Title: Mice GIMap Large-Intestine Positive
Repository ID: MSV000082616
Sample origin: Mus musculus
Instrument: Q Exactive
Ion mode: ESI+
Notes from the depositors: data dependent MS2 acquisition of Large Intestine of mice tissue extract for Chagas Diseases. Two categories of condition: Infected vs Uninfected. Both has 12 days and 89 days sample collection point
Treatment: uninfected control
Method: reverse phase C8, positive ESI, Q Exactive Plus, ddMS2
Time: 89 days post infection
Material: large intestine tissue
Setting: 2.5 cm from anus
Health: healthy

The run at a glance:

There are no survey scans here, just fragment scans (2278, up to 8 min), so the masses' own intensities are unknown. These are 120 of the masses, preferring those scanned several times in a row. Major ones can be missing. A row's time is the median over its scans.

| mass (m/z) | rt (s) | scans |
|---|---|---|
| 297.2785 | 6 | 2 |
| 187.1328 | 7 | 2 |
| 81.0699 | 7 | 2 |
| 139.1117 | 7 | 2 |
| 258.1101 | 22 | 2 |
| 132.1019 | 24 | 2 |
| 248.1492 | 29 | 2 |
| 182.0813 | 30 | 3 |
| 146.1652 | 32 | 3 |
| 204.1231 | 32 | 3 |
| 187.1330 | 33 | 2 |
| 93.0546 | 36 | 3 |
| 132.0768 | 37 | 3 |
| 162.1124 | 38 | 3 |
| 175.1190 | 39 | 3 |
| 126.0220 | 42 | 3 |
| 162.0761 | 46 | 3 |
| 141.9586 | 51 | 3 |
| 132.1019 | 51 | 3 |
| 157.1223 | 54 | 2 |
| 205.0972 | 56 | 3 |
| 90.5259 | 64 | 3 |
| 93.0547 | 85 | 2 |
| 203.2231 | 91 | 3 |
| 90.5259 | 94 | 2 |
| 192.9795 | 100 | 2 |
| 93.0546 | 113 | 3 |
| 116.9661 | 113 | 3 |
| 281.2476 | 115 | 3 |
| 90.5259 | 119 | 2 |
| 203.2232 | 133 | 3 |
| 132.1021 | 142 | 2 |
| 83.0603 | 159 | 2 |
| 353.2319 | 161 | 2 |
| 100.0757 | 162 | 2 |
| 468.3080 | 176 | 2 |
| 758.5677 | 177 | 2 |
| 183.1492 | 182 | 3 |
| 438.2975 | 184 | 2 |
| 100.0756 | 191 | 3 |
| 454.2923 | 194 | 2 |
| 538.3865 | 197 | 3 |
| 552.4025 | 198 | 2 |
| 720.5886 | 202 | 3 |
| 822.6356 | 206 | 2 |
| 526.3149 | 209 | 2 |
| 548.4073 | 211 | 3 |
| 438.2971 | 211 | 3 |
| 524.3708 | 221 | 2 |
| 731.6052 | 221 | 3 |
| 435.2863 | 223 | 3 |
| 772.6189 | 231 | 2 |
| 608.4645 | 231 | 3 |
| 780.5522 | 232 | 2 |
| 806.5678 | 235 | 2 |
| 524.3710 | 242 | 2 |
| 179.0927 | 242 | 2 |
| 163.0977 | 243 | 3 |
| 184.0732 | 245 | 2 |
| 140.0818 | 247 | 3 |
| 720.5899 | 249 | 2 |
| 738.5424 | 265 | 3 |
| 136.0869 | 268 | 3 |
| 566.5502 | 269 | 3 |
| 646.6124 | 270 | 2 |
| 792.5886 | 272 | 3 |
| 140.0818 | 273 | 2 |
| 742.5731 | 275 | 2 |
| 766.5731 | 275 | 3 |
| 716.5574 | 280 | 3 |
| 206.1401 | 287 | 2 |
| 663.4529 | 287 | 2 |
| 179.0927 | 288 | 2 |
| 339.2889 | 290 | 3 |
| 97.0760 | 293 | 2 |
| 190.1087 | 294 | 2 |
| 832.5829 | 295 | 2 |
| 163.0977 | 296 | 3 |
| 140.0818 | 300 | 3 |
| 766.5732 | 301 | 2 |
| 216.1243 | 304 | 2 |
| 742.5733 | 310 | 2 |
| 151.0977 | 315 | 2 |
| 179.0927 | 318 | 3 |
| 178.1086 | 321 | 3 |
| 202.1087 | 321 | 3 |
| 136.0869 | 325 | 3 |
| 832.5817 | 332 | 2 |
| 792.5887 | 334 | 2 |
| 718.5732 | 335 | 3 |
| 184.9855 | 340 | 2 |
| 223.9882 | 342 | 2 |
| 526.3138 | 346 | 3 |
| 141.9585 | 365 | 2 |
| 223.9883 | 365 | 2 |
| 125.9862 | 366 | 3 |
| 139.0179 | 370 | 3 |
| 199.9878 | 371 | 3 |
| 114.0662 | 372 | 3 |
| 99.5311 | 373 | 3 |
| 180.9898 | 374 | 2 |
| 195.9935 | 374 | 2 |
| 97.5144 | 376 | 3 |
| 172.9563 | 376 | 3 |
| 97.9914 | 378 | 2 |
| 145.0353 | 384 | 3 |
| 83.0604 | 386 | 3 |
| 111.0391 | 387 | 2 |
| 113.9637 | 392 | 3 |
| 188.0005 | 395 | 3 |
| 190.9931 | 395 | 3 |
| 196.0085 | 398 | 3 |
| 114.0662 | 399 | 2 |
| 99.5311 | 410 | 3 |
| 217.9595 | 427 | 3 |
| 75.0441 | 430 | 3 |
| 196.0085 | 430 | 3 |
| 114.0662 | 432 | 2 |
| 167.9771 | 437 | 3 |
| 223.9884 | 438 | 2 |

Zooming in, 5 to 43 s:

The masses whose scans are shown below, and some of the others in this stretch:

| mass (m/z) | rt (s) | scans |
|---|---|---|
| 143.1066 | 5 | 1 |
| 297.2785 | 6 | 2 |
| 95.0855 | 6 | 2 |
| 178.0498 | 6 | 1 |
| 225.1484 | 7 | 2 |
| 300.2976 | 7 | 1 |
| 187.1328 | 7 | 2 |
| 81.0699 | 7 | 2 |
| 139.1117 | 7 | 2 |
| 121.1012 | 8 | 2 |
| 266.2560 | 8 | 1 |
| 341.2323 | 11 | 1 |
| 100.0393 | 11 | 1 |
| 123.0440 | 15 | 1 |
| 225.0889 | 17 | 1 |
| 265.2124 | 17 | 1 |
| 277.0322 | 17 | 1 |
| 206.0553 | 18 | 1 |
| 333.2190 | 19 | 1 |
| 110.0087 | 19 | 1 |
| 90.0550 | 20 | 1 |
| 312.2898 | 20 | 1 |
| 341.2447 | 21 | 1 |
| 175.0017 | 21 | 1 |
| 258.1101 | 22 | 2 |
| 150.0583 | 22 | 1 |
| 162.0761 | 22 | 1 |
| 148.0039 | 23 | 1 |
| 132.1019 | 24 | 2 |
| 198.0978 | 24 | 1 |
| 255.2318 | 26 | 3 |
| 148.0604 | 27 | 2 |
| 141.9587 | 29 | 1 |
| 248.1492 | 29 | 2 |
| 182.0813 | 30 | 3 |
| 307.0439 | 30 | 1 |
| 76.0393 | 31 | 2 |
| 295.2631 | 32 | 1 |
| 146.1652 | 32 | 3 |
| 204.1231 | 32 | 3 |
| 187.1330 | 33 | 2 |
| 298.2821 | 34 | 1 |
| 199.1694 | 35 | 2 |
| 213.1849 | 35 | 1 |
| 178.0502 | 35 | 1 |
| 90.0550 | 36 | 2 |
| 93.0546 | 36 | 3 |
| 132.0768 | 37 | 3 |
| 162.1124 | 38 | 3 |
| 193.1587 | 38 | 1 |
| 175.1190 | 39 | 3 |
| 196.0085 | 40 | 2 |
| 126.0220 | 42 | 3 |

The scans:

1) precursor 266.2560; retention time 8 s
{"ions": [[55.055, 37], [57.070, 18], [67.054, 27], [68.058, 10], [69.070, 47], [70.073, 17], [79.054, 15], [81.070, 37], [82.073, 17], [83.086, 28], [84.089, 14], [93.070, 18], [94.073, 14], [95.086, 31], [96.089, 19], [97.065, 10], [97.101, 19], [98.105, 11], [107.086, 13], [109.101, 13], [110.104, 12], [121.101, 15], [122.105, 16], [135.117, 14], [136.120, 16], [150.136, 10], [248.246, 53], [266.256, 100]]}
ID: Composition C18H33O+; not identified further. Confidence 0.93. Class: Fatty Acyls. The selected precursor is its M+1 isotope peak.

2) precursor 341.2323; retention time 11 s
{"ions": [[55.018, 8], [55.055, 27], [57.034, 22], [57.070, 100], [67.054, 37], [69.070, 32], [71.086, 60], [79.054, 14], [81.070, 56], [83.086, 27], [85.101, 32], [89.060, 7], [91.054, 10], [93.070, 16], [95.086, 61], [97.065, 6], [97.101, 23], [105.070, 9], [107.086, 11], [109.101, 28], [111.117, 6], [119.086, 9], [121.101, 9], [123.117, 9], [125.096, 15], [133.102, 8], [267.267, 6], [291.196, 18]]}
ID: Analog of FA 20:3;O2; mass difference +1.9793, +O -CH2. That gives C19H32O5 ([M+H]+). The scaffold is a hypothesis.
Peak formulas, by exact mass: m/z 55.055 C4H7+; m/z 57.034 C3H5O+; m/z 57.070 C4H9+; m/z 67.054 C5H7+; m/z 69.070 C5H9+; m/z 71.086 C5H11+; m/z 79.054 C6H7+; m/z 81.070 C6H9+; m/z 83.086 C6H11+; m/z 85.101 C6H13+; m/z 91.054 C7H7+; m/z 93.070 C7H9+; m/z 95.086 C7H11+; m/z 97.065 C6H9O+; m/z 97.101 C7H13+; m/z 105.070 C8H9+; m/z 107.086 C8H11+; m/z 109.101 C8H13+; m/z 111.117 C8H15+; m/z 119.086 C9H11+; m/z 121.101 C9H13+; m/z 123.117 C9H15+; m/z 125.096 C8H13O+; m/z 133.102 C10H13+

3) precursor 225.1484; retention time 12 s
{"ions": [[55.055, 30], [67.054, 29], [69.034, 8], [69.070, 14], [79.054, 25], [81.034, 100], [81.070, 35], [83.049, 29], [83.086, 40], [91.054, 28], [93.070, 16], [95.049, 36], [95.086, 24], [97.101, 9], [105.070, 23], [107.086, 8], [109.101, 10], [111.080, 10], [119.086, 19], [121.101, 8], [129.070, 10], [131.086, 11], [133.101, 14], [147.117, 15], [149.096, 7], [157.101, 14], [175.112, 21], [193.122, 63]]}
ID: Level 3: related to FA 18:4;O, with -C5H8 (-68.0626 Da). Formula C13H20O3, [M+H]+. The formula is firmer than the structure.
Peak formulas, by exact mass: m/z 55.055 C4H7+; m/z 67.054 C5H7+; m/z 69.034 C4H5O+; m/z 69.070 C5H9+; m/z 79.054 C6H7+; m/z 81.034 C5H5O+; m/z 81.070 C6H9+; m/z 83.049 C5H7O+; m/z 83.086 C6H11+; m/z 91.054 C7H7+; m/z 93.070 C7H9+; m/z 95.049 C6H7O+; m/z 95.086 C7H11+; m/z 97.101 C7H13+; m/z 105.070 C8H9+; m/z 107.086 C8H11+; m/z 109.101 C8H13+; m/z 111.080 C7H11O+; m/z 119.086 C9H11+; m/z 121.101 C9H13+; m/z 131.086 C10H11+; m/z 133.101 C10H13+ (C3H8O3 lost); m/z 147.117 C11H15+ (C2H6O3 lost); m/z 149.096 C10H13O+ (C3H8O2 lost)

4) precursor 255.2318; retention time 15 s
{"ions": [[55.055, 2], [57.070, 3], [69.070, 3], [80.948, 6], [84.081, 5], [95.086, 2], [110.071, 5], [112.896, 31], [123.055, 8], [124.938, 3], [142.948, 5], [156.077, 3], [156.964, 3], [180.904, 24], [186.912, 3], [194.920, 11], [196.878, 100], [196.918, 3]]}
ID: Composition C16H31O2+; not identified further. This scan alone may not settle the call. Some main peaks are unassigned, so the spectrum may be mixed.

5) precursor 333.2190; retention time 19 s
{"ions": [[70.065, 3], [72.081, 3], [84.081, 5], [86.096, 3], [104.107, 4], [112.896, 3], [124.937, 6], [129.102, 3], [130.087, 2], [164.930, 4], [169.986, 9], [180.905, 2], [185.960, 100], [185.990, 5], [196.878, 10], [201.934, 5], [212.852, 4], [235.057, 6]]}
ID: Composition C19H34KO2+; not identified further. This ion alone may not settle the call. Some main peaks are unassigned, so the spectrum may be mixed.

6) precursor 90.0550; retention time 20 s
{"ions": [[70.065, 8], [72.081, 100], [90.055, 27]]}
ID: Composition C3H8NO2+; not identified further. Some main peaks are unassigned, so the spectrum may be mixed.

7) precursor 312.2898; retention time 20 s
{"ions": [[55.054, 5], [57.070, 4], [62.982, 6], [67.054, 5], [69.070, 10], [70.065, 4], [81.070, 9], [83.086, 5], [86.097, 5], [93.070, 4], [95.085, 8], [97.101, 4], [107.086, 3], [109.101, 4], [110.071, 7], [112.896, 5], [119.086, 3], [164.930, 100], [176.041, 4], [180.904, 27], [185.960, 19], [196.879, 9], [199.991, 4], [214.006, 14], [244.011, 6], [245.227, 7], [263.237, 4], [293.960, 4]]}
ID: Best ion formula, uncertain: C19H38NO2+. Some main peaks are unassigned, so the spectrum may be mixed.

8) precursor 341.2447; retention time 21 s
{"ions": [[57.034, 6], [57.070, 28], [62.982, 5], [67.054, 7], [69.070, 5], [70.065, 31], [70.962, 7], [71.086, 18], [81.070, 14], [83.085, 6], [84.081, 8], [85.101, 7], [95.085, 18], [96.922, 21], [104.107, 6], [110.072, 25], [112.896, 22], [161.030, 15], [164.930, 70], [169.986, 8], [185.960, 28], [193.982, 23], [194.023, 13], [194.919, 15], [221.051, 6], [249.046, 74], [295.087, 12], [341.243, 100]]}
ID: Small ions: 110.072 C5H8N3+, 104.107 C5H14NO+, 95.085 C7H11+, 85.101 C6H13+, 84.081 C5H10N+, 83.085 C6H11+, 81.070 C6H9+, 71.086 C5H11+, 70.065 C4H8N+, 69.070 C5H9+, 67.054 C5H7+, 57.070 C4H9+, 57.034 C3H5O+. Possible markers: 110.072 (histidine immonium), 70.065 (proline immonium).

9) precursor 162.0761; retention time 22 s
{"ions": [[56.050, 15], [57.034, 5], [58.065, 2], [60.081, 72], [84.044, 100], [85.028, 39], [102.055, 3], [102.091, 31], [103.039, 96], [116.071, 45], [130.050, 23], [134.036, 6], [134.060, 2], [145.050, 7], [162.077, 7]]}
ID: [M+H]+ of C6H11NO4; best candidate, uncertain: Glutamic acid gamma methyl ester, COC(=O)CCC(N)C(=O)O. Confidence 0.68. Class: Carboxylic acids and derivatives.
Peak formulas, by exact mass: m/z 56.050 C3H6N+; m/z 57.034 C3H5O+; m/z 60.081 C3H10N+; m/z 84.044 C4H6NO+ (C2H6O3 lost); m/z 85.028 C4H5O2+ (C2H7NO2 lost); m/z 103.039 C4H7O3+ (C2H5NO lost); m/z 116.071 C5H10NO2+ (CH2O2 lost); m/z 130.050 C5H8NO3+ (CH4O lost); m/z 145.050 C6H9O4+ (NH3 lost); m/z 162.077 C6H12NO4+ (precursor)
Structure candidates for C6H11NO4 [M+H]+, most likely first: Glutamic acid gamma methyl ester, COC(=O)CCC(N)C(=O)O (68%); methyl glutamate, COC(=O)C(N)CCC(=O)O (3%); something else (29%)

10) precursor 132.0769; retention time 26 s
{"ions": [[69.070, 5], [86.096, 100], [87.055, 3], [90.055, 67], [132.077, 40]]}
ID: Composition C4H10N3O2+; not identified further.

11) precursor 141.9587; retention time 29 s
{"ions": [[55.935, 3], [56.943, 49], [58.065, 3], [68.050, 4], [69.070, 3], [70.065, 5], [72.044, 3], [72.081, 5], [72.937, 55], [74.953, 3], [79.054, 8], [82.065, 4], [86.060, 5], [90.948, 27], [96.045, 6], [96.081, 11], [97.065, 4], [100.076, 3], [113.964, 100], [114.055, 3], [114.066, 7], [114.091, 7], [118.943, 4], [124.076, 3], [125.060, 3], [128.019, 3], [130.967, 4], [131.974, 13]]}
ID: Likely inorganic or metal-containing ion. Confidence 0.80.

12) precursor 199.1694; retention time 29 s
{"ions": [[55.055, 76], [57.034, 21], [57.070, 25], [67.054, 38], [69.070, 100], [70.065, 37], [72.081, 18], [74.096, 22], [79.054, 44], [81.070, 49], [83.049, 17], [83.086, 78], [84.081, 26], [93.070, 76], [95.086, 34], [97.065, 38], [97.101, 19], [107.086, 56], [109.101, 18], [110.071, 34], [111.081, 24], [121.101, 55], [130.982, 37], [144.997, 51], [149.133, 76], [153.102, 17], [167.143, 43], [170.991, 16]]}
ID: Precursor loses CH4O to 167.143. Small ions: 167.143 C11H19O+, 111.081 C7H11O+, 109.101 C8H13+, 97.101 C7H13+, 97.065 C6H9O+, 95.086 C7H11+, 83.086 C6H11+, 83.049 C5H7O+, 81.070 C6H9+, 69.070 C5H9+, 67.054 C5H7+, 57.070 C4H9+, 57.034 C3H5O+, 55.055 C4H7+.

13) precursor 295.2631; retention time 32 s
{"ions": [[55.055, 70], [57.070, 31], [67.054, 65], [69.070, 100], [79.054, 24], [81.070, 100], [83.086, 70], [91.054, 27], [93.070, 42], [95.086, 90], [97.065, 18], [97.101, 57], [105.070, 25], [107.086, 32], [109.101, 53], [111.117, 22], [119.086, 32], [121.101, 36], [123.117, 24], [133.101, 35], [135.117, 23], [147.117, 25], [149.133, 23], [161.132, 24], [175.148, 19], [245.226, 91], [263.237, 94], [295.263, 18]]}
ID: A weak lead: FA 18:1;O methyl ester, C19H36O3, [M+H-H2O]+. Confidence 0.66.
Peak formulas, by exact mass: m/z 55.055 C4H7+; m/z 57.070 C4H9+; m/z 67.054 C5H7+; m/z 69.070 C5H9+; m/z 79.054 C6H7+; m/z 81.070 C6H9+; m/z 83.086 C6H11+; m/z 91.054 C7H7+; m/z 93.070 C7H9+; m/z 95.086 C7H11+; m/z 97.065 C6H9O+; m/z 97.101 C7H13+; m/z 105.070 C8H9+; m/z 107.086 C8H11+; m/z 109.101 C8H13+; m/z 111.117 C8H15+; m/z 119.086 C9H11+; m/z 121.101 C9H13+; m/z 123.117 C9H15+; m/z 133.101 C10H13+; m/z 135.117 C10H15+; m/z 147.117 C11H15+; m/z 149.133 C11H17+; m/z 161.132 C12H17+; m/z 245.226 C18H29+; m/z 263.237 C18H31O+ (CH4O lost); m/z 295.263 C19H35O2+ (precursor)

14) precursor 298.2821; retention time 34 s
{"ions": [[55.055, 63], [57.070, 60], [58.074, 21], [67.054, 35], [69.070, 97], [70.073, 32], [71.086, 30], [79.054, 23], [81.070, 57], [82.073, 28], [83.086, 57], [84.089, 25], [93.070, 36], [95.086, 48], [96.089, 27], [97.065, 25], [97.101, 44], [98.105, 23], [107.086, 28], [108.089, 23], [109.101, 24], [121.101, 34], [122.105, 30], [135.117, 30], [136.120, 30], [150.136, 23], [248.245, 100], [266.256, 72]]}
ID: Best ion formula, uncertain: C19H37O2+. The selected precursor is its M+1 isotope peak. Confidence 0.87.

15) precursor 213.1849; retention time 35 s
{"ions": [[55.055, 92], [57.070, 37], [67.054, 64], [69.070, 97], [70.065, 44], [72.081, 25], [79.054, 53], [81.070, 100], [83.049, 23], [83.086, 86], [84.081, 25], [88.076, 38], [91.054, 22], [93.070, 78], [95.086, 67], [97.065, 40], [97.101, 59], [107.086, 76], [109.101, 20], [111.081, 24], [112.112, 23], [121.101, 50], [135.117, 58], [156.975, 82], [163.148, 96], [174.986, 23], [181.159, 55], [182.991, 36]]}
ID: Precursor loses CH4O to 181.159. Small ions: 111.081 C7H11O+, 109.101 C8H13+, 97.101 C7H13+, 97.065 C6H9O+, 95.086 C7H11+, 83.086 C6H11+, 83.049 C5H7O+, 81.070 C6H9+, 69.070 C5H9+, 67.054 C5H7+, 57.070 C4H9+, 55.055 C4H7+.

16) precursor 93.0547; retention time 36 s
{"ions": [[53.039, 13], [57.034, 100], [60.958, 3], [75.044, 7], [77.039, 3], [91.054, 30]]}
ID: [M+H]+ of C3H8O3; best candidate, uncertain: Glycerol, OCC(O)CO. Confidence 0.57. Class: Organooxygen compounds.
Peak formulas, by exact mass: m/z 57.034 C3H5O+ (2 H2O lost); m/z 75.044 C3H7O2+ (H2O lost)
Structure candidates for C3H8O3 [M+H]+, most likely first: Glycerol, OCC(O)CO (57%); something else (43%)

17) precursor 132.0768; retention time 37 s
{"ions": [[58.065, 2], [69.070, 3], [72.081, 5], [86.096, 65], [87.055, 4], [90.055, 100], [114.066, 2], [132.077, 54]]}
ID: Likely Creatine, CN(CC(=O)O)C(=N)N (C4H9N3O2, [M+H]+). Confidence 0.87. Class: Carboxylic acids and derivatives.
Peak formulas, by exact mass: m/z 90.055 C3H8NO2+ (CH2N2 lost); m/z 132.077 C4H10N3O2+ (precursor)
Structure candidates for C4H9N3O2 [M+H]+, most likely first: Creatine, CN(CC(=O)O)C(=N)N (87%); something else (13%)

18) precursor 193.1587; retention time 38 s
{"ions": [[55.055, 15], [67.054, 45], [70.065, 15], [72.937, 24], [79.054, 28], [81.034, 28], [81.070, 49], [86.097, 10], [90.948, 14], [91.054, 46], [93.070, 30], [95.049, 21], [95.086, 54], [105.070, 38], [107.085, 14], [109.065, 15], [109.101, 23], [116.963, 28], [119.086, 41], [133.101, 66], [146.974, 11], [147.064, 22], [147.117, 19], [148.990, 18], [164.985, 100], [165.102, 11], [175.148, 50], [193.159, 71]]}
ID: Precursor loses H2O to 175.148, C2H6O to 147.117. Small ions: 147.117 C11H15+, 133.101 C10H13+, 119.086 C9H11+, 109.101 C8H13+, 109.065 C7H9O+, 107.085 C8H11+, 105.070 C8H9+, 95.086 C7H11+, 95.049 C6H7O+, 93.070 C7H9+, 91.054 C7H7+, 81.070 C6H9+, 81.034 C5H5O+, 79.054 C6H7+, 67.054 C5H7+, 55.055 C4H7+. Possible markers: 91.054 (benzyl or tropylium).

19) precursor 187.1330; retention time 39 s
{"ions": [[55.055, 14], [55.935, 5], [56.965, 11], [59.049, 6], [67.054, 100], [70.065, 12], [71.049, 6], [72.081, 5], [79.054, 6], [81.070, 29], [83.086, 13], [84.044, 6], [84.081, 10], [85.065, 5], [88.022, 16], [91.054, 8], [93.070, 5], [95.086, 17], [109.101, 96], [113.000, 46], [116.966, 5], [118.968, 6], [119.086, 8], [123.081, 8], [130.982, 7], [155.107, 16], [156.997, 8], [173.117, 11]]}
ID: Precursor loses CH4O to 155.107. Small ions: 173.117 C9H17O3+, 155.107 C9H15O2+, 109.101 C8H13+, 95.086 C7H11+, 85.065 C5H9O+, 83.086 C6H11+, 81.070 C6H9+, 71.049 C4H7O+, 67.054 C5H7+, 59.049 C3H7O+, 55.055 C4H7+.

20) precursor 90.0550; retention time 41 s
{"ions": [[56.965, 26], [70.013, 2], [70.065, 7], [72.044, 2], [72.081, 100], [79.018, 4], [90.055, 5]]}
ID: Composition C3H8NO2+; not identified further. Some main peaks are unassigned, so the spectrum may be mixed.

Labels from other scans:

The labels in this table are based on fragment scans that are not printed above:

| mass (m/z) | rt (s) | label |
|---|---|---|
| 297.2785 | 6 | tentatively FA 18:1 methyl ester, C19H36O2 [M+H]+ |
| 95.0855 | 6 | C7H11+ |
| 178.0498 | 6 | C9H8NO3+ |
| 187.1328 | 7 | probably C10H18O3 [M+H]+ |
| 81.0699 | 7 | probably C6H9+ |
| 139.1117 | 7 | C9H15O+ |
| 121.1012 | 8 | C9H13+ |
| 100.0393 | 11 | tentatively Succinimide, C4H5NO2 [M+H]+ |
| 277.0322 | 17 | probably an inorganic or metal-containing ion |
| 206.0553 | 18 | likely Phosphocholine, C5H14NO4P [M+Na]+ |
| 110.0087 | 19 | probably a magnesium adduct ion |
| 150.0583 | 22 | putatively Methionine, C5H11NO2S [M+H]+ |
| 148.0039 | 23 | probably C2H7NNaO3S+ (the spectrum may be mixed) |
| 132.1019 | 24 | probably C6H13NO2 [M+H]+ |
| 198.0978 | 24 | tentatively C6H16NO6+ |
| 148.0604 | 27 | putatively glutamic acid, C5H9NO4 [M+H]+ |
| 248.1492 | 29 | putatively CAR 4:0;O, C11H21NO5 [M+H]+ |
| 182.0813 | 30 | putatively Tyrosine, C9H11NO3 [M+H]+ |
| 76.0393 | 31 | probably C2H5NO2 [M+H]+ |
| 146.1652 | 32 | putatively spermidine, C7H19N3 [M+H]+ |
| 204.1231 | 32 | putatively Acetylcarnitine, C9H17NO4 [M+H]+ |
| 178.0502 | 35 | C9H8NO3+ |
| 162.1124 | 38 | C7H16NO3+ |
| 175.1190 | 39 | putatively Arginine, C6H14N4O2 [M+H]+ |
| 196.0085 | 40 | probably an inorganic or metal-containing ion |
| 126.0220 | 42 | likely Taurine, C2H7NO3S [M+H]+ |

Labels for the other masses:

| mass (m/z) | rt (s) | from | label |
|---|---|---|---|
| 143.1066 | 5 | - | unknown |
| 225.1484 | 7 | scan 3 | probably C13H20O3 [M+H]+ |
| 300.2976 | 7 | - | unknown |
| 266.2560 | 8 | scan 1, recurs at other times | perhaps an isotope peak of C18H33O+ (perhaps background, or a peak's tail) |
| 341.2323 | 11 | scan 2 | probably C19H32O5 [M+H]+ |
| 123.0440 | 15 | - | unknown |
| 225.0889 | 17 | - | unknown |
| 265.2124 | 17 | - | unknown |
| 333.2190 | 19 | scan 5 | probably C19H34KO2+ (the spectrum may be mixed) |
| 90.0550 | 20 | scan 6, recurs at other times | probably C3H8NO2+ (the spectrum may be mixed) (perhaps background, or a peak's tail) |
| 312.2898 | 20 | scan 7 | tentatively C19H38NO2+ (the spectrum may be mixed) |
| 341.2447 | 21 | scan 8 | unknown |
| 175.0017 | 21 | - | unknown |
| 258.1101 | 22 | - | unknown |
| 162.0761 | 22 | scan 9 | tentatively Glutamic acid gamma methyl ester, C6H11NO4 [M+H]+ |
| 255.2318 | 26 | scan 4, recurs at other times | probably C16H31O2+ (the spectrum may be mixed) (perhaps background, or a peak's tail) |
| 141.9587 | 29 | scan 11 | probably an inorganic or metal-containing ion |
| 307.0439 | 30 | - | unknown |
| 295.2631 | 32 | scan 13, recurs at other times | tentatively FA 18:1;O methyl ester, C19H36O3 [M+H-H2O]+ (perhaps background, or a peak's tail) |
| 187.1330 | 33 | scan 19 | unknown |
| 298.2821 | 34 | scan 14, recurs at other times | perhaps an isotope peak of C19H37O2+ (perhaps background, or a peak's tail) |
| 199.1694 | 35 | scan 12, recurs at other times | unknown (perhaps background, or a peak's tail) |
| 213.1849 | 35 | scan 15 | unknown |
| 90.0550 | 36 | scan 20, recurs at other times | probably C3H8NO2+ (the spectrum may be mixed) (perhaps background, or a peak's tail) |
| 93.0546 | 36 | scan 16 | tentatively Glycerol, C3H8O3 [M+H]+ |
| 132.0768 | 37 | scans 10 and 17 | likely Creatine, C4H9N3O2 [M+H]+ |
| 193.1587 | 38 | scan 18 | unknown |